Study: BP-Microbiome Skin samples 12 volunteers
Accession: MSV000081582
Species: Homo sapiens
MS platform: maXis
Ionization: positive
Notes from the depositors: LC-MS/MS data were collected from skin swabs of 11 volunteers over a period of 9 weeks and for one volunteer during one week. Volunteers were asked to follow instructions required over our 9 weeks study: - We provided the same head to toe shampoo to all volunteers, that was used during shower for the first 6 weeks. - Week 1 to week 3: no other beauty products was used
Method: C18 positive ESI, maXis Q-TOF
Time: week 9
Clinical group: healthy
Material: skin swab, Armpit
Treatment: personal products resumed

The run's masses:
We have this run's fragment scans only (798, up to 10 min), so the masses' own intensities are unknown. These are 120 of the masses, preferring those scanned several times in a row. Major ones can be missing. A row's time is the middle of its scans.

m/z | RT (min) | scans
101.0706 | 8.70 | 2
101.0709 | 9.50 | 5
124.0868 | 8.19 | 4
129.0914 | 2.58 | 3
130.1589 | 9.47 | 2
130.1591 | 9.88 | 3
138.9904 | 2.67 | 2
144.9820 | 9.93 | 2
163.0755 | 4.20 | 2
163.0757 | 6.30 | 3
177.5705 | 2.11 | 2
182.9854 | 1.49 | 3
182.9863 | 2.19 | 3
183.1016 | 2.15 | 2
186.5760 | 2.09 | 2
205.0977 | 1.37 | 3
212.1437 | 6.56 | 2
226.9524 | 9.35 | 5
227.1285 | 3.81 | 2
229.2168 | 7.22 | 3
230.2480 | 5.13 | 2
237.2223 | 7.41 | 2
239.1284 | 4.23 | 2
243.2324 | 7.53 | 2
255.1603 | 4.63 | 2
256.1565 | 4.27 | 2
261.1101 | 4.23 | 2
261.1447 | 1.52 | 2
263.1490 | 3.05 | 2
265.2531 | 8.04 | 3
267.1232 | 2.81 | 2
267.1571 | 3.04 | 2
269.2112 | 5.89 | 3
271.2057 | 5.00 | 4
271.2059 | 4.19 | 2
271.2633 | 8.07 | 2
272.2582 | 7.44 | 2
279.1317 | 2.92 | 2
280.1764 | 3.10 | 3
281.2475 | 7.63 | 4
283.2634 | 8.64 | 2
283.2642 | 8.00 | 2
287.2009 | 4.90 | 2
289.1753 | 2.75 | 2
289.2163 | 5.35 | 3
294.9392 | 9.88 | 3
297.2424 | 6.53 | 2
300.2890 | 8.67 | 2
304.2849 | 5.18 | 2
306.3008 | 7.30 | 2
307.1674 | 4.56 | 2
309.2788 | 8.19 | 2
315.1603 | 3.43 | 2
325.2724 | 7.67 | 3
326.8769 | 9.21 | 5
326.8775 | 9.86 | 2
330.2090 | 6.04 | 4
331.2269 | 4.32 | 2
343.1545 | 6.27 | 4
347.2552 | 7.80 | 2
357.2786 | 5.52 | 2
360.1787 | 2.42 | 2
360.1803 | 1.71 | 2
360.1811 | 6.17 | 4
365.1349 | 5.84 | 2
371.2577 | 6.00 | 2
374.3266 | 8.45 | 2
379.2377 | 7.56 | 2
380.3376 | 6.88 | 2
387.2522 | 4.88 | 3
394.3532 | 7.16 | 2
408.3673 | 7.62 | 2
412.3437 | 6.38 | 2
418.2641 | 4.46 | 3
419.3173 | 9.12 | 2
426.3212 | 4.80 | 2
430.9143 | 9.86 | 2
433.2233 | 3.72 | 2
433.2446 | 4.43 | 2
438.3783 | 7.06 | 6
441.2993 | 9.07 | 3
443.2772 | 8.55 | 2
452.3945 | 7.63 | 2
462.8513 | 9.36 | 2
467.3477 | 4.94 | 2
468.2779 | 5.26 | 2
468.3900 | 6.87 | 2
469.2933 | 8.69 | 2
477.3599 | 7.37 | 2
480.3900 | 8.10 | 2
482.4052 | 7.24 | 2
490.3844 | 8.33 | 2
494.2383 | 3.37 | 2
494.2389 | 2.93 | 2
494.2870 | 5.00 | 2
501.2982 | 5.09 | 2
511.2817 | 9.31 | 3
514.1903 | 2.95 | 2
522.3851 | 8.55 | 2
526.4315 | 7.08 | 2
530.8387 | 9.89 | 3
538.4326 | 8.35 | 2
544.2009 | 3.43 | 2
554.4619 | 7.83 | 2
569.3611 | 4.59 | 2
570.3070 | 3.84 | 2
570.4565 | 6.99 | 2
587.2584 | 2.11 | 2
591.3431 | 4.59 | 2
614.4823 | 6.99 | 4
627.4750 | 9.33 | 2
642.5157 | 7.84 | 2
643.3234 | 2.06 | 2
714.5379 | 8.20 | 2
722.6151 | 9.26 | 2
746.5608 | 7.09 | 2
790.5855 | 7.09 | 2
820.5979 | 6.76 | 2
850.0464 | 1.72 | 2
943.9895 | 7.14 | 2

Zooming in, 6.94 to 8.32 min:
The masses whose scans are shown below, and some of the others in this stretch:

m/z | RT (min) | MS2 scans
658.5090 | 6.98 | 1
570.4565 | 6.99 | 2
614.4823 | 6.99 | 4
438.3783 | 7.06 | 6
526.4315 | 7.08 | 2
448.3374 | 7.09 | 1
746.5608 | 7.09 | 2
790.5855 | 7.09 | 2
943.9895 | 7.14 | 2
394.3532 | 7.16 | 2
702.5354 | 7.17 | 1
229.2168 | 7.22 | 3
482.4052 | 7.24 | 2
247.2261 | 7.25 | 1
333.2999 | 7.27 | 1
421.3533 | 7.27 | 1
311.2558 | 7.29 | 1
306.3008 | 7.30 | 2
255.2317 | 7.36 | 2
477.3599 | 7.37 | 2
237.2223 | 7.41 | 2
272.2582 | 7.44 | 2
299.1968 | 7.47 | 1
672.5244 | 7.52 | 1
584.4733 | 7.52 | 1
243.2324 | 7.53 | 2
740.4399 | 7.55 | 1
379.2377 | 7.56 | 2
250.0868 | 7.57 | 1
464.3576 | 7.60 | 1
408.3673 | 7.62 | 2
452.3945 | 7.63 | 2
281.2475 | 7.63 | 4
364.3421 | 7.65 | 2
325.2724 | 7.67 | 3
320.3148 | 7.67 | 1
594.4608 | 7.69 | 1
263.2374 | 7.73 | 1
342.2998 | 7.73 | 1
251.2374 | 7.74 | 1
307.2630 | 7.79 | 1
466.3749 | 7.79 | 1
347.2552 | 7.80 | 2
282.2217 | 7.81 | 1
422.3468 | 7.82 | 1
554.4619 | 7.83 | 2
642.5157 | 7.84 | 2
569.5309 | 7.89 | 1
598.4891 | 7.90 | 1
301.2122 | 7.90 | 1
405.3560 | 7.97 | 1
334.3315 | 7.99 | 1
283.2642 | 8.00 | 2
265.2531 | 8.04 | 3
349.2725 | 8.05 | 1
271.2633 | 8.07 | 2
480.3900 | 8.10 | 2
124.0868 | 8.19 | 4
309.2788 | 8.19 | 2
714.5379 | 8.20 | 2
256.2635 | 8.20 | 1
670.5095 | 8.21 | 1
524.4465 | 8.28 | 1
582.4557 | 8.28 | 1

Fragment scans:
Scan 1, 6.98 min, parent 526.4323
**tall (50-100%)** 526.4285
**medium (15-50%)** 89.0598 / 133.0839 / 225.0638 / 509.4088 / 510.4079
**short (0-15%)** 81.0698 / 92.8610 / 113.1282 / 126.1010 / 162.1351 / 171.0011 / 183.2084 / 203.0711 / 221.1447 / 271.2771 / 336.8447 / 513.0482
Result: Ion formula probably C27H60NO8+. This scan alone may not settle the call.

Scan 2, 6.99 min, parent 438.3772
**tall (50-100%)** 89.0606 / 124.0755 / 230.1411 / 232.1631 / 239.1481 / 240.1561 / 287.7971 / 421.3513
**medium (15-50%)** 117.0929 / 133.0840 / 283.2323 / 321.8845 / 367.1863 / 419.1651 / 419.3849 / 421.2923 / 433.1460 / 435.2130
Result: The ion is C23H52NO6+. This scan alone may not settle the call. Some main peaks are unassigned, so the spectrum may be mixed.

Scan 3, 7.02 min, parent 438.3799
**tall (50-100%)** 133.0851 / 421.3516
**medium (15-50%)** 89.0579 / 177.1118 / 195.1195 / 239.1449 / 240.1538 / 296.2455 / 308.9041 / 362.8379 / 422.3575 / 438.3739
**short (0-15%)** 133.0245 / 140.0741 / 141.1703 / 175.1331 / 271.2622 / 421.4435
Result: The ion is C23H52NO6+. This scan alone may not settle the call.

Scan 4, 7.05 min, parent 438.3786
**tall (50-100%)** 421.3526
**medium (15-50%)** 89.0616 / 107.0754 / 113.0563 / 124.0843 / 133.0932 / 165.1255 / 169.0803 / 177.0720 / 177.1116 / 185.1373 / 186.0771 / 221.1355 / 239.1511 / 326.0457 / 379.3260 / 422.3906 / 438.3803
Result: The ion is C23H52NO6+. This scan alone may not settle the call. Some main peaks are unassigned, so the spectrum may be mixed.

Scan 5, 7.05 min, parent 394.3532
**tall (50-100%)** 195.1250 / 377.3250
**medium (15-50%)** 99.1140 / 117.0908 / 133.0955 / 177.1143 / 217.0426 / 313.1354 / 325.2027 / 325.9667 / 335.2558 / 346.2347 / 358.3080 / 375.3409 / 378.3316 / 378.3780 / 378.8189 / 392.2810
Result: Ion formula probably C21H48NO5+.

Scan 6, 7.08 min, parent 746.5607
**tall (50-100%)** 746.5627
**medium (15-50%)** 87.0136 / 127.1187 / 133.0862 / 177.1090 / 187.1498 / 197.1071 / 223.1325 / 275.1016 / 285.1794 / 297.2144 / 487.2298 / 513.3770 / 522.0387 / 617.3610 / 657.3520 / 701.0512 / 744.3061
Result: The ion is C37H80NO13+. This scan alone may not settle the call. Some main peaks are unassigned, so the spectrum may be mixed.

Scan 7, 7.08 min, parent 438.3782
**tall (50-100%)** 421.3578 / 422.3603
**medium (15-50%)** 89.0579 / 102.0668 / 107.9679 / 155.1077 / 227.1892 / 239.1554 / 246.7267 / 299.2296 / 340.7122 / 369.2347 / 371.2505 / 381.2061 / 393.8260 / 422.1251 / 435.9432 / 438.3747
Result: The ion is C23H52NO6+. This scan alone may not settle the call.

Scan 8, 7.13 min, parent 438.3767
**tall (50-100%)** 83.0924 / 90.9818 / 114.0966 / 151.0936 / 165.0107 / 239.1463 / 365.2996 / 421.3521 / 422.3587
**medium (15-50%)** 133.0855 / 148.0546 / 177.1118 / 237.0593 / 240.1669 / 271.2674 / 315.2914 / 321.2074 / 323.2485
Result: Ion formula probably C23H52NO6+. This scan alone may not settle the call. Some main peaks are unassigned, so the spectrum may be mixed.

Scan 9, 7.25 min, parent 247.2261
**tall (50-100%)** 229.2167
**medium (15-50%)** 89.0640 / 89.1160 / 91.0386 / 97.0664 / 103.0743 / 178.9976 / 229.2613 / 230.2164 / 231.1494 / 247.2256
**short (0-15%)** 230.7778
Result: Ion formula probably C14H31O3+. This scan alone may not settle the call.

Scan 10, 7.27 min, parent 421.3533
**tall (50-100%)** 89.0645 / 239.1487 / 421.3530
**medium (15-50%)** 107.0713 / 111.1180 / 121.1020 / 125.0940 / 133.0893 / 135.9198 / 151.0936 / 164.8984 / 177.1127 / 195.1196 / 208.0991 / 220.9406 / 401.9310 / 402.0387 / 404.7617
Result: The ion is C23H49O6+. This scan alone may not settle the call. Some main peaks are unassigned, so the spectrum may be mixed.

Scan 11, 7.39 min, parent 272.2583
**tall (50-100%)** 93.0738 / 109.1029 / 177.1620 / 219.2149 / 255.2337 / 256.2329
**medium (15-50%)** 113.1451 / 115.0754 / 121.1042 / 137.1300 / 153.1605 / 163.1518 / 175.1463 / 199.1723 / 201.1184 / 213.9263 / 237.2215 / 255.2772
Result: Ion formula probably C16H34NO2+. Some main peaks are unassigned, so the spectrum may be mixed.

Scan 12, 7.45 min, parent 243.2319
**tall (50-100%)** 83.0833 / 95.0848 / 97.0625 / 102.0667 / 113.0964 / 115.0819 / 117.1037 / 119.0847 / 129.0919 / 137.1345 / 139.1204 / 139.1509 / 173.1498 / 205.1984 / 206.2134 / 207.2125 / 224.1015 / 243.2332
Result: Ion formula probably C15H31O2+. Some main peaks are unassigned, so the spectrum may be mixed.

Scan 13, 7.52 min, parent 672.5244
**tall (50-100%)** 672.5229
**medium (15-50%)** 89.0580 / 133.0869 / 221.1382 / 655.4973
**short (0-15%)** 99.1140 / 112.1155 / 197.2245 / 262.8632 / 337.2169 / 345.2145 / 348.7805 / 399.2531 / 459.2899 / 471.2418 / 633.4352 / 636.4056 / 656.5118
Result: Ion formula probably C34H74NO11+.

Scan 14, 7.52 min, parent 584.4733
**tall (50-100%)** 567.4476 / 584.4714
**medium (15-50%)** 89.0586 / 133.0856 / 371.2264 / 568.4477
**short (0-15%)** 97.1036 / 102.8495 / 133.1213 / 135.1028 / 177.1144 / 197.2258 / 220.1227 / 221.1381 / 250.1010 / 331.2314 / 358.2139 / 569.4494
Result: Ion formula probably C30H66NO9+.
Peak assignments: m/z 89.0586 C4H9O2+; m/z 133.0856 C6H13O3+; m/z 133.1213 C7H17O2+; m/z 135.1028 C6H15O3+; m/z 197.2258 C14H29+; m/z 221.1381 C10H21O5+; m/z 371.2264 C16H35O9+; m/z 567.4476 C30H63O9+ loss of NH3; m/z 584.4714 C30H66NO9+ precursor

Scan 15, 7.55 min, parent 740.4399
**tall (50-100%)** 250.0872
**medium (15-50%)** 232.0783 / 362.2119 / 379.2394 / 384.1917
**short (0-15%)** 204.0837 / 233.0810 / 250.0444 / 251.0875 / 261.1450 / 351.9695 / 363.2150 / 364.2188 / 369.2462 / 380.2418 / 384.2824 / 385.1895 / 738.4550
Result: Tentatively Octocrylene, CCCCC(CC)COC(=O)C(C#N)=C(c1ccccc1)c1ccccc1 (C24H27NO2, [2M+NH4]+). Another ion of the same compound would help confirm this.
Peak assignments: m/z 250.0872 C16H12NO2+; m/z 251.0875 C20H11+; m/z 362.2119 C24H28NO2+; m/z 384.1917 C21H26N3O4+; m/z 384.2824 C20H38N3O4+; m/z 385.1895 C25H25N2O2+

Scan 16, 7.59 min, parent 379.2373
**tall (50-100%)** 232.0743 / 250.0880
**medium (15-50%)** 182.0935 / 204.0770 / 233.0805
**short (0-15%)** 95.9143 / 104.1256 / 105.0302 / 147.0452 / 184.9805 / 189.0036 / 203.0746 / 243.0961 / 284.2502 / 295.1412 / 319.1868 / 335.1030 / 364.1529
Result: Comes out with scan 15, and together they fit one molecule, C24H27NO2, as [2M+NH4]+ there and [M+NH4]+ here. Tentatively Octocrylene, CCCCC(CC)COC(=O)C(C#N)=C(c1ccccc1)c1ccccc1 (C24H27NO2, [M+NH4]+). Some main peaks are unassigned, so the spectrum may be mixed.

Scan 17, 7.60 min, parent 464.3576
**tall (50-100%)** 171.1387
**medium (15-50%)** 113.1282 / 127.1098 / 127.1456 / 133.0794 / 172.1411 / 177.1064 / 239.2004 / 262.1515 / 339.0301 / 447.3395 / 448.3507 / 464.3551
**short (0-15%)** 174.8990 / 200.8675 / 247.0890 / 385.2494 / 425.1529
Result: Ion formula probably C24H50NO7+. Some main peaks are unassigned, so the spectrum may be mixed.

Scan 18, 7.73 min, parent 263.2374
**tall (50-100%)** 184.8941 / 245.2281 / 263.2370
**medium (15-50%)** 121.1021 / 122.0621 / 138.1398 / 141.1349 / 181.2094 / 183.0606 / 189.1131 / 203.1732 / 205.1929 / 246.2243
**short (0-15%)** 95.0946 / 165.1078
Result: Ion formula probably C18H31O+. This scan alone may not settle the call. Some main peaks are unassigned, so the spectrum may be mixed.

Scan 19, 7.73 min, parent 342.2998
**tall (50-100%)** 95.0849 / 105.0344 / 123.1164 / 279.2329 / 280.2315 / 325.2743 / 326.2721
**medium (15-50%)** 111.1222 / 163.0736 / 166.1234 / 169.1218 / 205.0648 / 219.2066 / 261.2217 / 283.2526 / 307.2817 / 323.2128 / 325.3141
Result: Ion formula probably C20H40NO3+. Some main peaks are unassigned, so the spectrum may be mixed.

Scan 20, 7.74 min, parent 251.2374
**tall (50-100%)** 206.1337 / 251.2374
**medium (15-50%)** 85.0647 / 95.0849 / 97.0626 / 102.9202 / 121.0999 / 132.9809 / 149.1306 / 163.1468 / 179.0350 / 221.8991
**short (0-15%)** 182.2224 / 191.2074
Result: Ion formula probably C17H31O+. Another ion of the same compound would help confirm this.

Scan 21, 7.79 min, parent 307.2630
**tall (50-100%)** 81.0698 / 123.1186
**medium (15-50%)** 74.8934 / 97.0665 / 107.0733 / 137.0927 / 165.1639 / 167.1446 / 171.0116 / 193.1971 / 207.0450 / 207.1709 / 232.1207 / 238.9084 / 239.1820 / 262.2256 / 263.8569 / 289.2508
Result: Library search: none. No confident formula. Neutral losses: H2O to 289.2508. Low-mass fragments fit 165.1639 C12H21+, 81.0698 C6H9+.

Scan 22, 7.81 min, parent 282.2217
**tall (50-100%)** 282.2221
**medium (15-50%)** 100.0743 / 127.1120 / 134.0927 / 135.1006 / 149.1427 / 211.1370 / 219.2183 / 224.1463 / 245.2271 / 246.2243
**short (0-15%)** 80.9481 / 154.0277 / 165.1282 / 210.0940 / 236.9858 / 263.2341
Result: Ion formula probably C20H28N+. The call may need more than this one scan. Some main peaks are unassigned, so the spectrum may be mixed.

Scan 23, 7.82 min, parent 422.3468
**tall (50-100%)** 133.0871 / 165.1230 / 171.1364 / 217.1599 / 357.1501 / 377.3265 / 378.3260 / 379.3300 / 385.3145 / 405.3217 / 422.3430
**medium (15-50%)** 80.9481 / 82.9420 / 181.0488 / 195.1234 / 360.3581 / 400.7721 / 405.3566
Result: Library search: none. No confident formula. Neutral losses: NH3 to 405.3217, CH3NO to 377.3265.

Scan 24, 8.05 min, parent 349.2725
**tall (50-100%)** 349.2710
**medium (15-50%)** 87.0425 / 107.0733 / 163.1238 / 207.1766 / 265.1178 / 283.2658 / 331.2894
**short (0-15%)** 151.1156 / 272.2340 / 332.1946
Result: Ion formula probably C20H38NaO3+. Another ion of the same compound would help confirm this.

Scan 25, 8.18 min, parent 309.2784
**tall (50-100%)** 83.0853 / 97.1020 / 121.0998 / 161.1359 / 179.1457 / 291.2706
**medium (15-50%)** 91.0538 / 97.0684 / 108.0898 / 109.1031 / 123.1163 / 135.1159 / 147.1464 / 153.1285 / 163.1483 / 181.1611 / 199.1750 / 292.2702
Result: The ion is C20H37O2+. Some main peaks are unassigned, so the spectrum may be mixed.

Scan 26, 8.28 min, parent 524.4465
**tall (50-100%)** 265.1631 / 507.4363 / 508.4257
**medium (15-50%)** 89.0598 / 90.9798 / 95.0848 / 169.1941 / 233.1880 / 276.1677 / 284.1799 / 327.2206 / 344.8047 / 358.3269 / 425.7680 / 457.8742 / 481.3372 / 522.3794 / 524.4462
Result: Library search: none. No confident formula. Low-mass fragments fit 169.1941 C12H25+, 89.0598 C4H9O2+. Commonly read as 89.0598 (polyethylene glycol unit), though other structures fit.

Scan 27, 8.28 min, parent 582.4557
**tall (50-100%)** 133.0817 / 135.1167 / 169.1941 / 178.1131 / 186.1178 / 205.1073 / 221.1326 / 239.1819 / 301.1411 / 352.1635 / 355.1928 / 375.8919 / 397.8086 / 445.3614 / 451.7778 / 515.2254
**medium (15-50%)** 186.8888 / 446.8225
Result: Ion formula probably C30H64NO9+. The call may need more than this one scan. Some main peaks are unassigned, so the spectrum may be mixed.

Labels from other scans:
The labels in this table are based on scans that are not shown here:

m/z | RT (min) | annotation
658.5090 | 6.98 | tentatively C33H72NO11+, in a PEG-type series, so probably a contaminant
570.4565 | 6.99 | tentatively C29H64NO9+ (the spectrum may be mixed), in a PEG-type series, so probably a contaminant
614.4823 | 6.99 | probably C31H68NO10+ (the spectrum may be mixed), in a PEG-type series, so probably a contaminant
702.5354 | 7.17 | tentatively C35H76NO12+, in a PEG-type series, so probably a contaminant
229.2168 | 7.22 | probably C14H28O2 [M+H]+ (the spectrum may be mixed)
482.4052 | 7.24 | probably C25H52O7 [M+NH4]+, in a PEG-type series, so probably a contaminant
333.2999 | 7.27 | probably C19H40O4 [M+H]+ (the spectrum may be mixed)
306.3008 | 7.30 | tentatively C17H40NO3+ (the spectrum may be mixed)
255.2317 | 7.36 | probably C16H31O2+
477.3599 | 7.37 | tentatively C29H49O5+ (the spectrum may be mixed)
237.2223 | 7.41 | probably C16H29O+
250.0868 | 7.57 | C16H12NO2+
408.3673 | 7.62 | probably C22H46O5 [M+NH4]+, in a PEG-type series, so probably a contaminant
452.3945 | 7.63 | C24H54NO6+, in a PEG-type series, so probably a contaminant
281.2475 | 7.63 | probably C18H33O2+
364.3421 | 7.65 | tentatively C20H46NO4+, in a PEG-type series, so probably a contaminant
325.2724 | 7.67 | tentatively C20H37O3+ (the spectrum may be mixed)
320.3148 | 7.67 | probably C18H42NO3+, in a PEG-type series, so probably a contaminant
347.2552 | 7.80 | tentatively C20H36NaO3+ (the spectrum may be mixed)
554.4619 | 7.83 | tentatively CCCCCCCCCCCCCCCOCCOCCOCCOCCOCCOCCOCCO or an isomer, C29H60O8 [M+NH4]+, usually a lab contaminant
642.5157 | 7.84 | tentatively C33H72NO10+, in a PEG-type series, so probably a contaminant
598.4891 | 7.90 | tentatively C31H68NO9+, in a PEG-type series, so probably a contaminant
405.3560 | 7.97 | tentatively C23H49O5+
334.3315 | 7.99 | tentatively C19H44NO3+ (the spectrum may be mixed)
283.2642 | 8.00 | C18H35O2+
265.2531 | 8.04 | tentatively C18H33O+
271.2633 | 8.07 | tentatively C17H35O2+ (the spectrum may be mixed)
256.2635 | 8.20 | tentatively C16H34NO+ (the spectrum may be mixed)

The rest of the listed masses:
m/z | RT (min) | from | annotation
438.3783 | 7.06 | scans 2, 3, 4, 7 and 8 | probably C23H52NO6+ (the spectrum may be mixed), in a PEG-type series, so probably a contaminant
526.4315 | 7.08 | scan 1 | tentatively C27H60NO8+, in a PEG-type series, so probably a contaminant
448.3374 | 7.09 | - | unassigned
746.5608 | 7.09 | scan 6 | probably C37H80NO13+ (the spectrum may be mixed), in a PEG-type series, so probably a contaminant
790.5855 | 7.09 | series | probably an ethoxylated polymer, in a series 44.026 Da apart in neutral mass
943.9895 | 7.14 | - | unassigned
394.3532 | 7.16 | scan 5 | tentatively C21H48NO5+, in a PEG-type series, so probably a contaminant
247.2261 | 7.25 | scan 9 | tentatively C14H31O3+
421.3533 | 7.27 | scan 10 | probably C23H49O6+ (the spectrum may be mixed)
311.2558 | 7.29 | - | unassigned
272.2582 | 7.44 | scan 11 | tentatively C16H34NO2+ (the spectrum may be mixed)
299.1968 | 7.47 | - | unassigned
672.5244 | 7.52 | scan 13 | tentatively C34H74NO11+
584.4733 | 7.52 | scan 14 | tentatively C30H66NO9+, in a PEG-type series, so probably a contaminant
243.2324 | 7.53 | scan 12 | tentatively C15H31O2+ (the spectrum may be mixed)
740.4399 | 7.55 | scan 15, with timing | probably [2M+NH4]+ of the molecule that gives 379.2377 (tentatively Octocrylene), usually a lab contaminant
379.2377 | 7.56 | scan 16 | tentatively Octocrylene, C24H27NO2 [M+NH4]+ (the spectrum may be mixed), usually a lab contaminant
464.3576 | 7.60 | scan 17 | tentatively C24H50NO7+ (the spectrum may be mixed)
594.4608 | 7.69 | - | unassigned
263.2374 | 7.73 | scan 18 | tentatively C18H31O+ (the spectrum may be mixed)
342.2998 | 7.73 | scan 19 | tentatively C20H40NO3+ (the spectrum may be mixed)
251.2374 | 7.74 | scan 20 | tentatively C17H31O+
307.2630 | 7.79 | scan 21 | unassigned
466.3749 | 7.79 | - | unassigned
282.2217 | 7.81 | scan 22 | tentatively C20H28N+ (the spectrum may be mixed)
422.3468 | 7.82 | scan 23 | unassigned
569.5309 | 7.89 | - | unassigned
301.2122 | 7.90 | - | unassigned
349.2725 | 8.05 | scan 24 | tentatively C20H38NaO3+
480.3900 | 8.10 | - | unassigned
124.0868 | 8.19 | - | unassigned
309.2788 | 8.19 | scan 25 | probably C20H37O2+ (the spectrum may be mixed)
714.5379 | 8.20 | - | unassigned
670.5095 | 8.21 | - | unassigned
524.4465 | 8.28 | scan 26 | unassigned
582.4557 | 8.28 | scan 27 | tentatively C30H64NO9+ (the spectrum may be mixed)

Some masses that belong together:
- At 7.56 min, 2 masses probably come from one molecule, tentatively Octocrylene (C24H27NO2), usually a lab contaminant: 379.2377 [M+NH4]+ and 740.4399 [2M+NH4]+.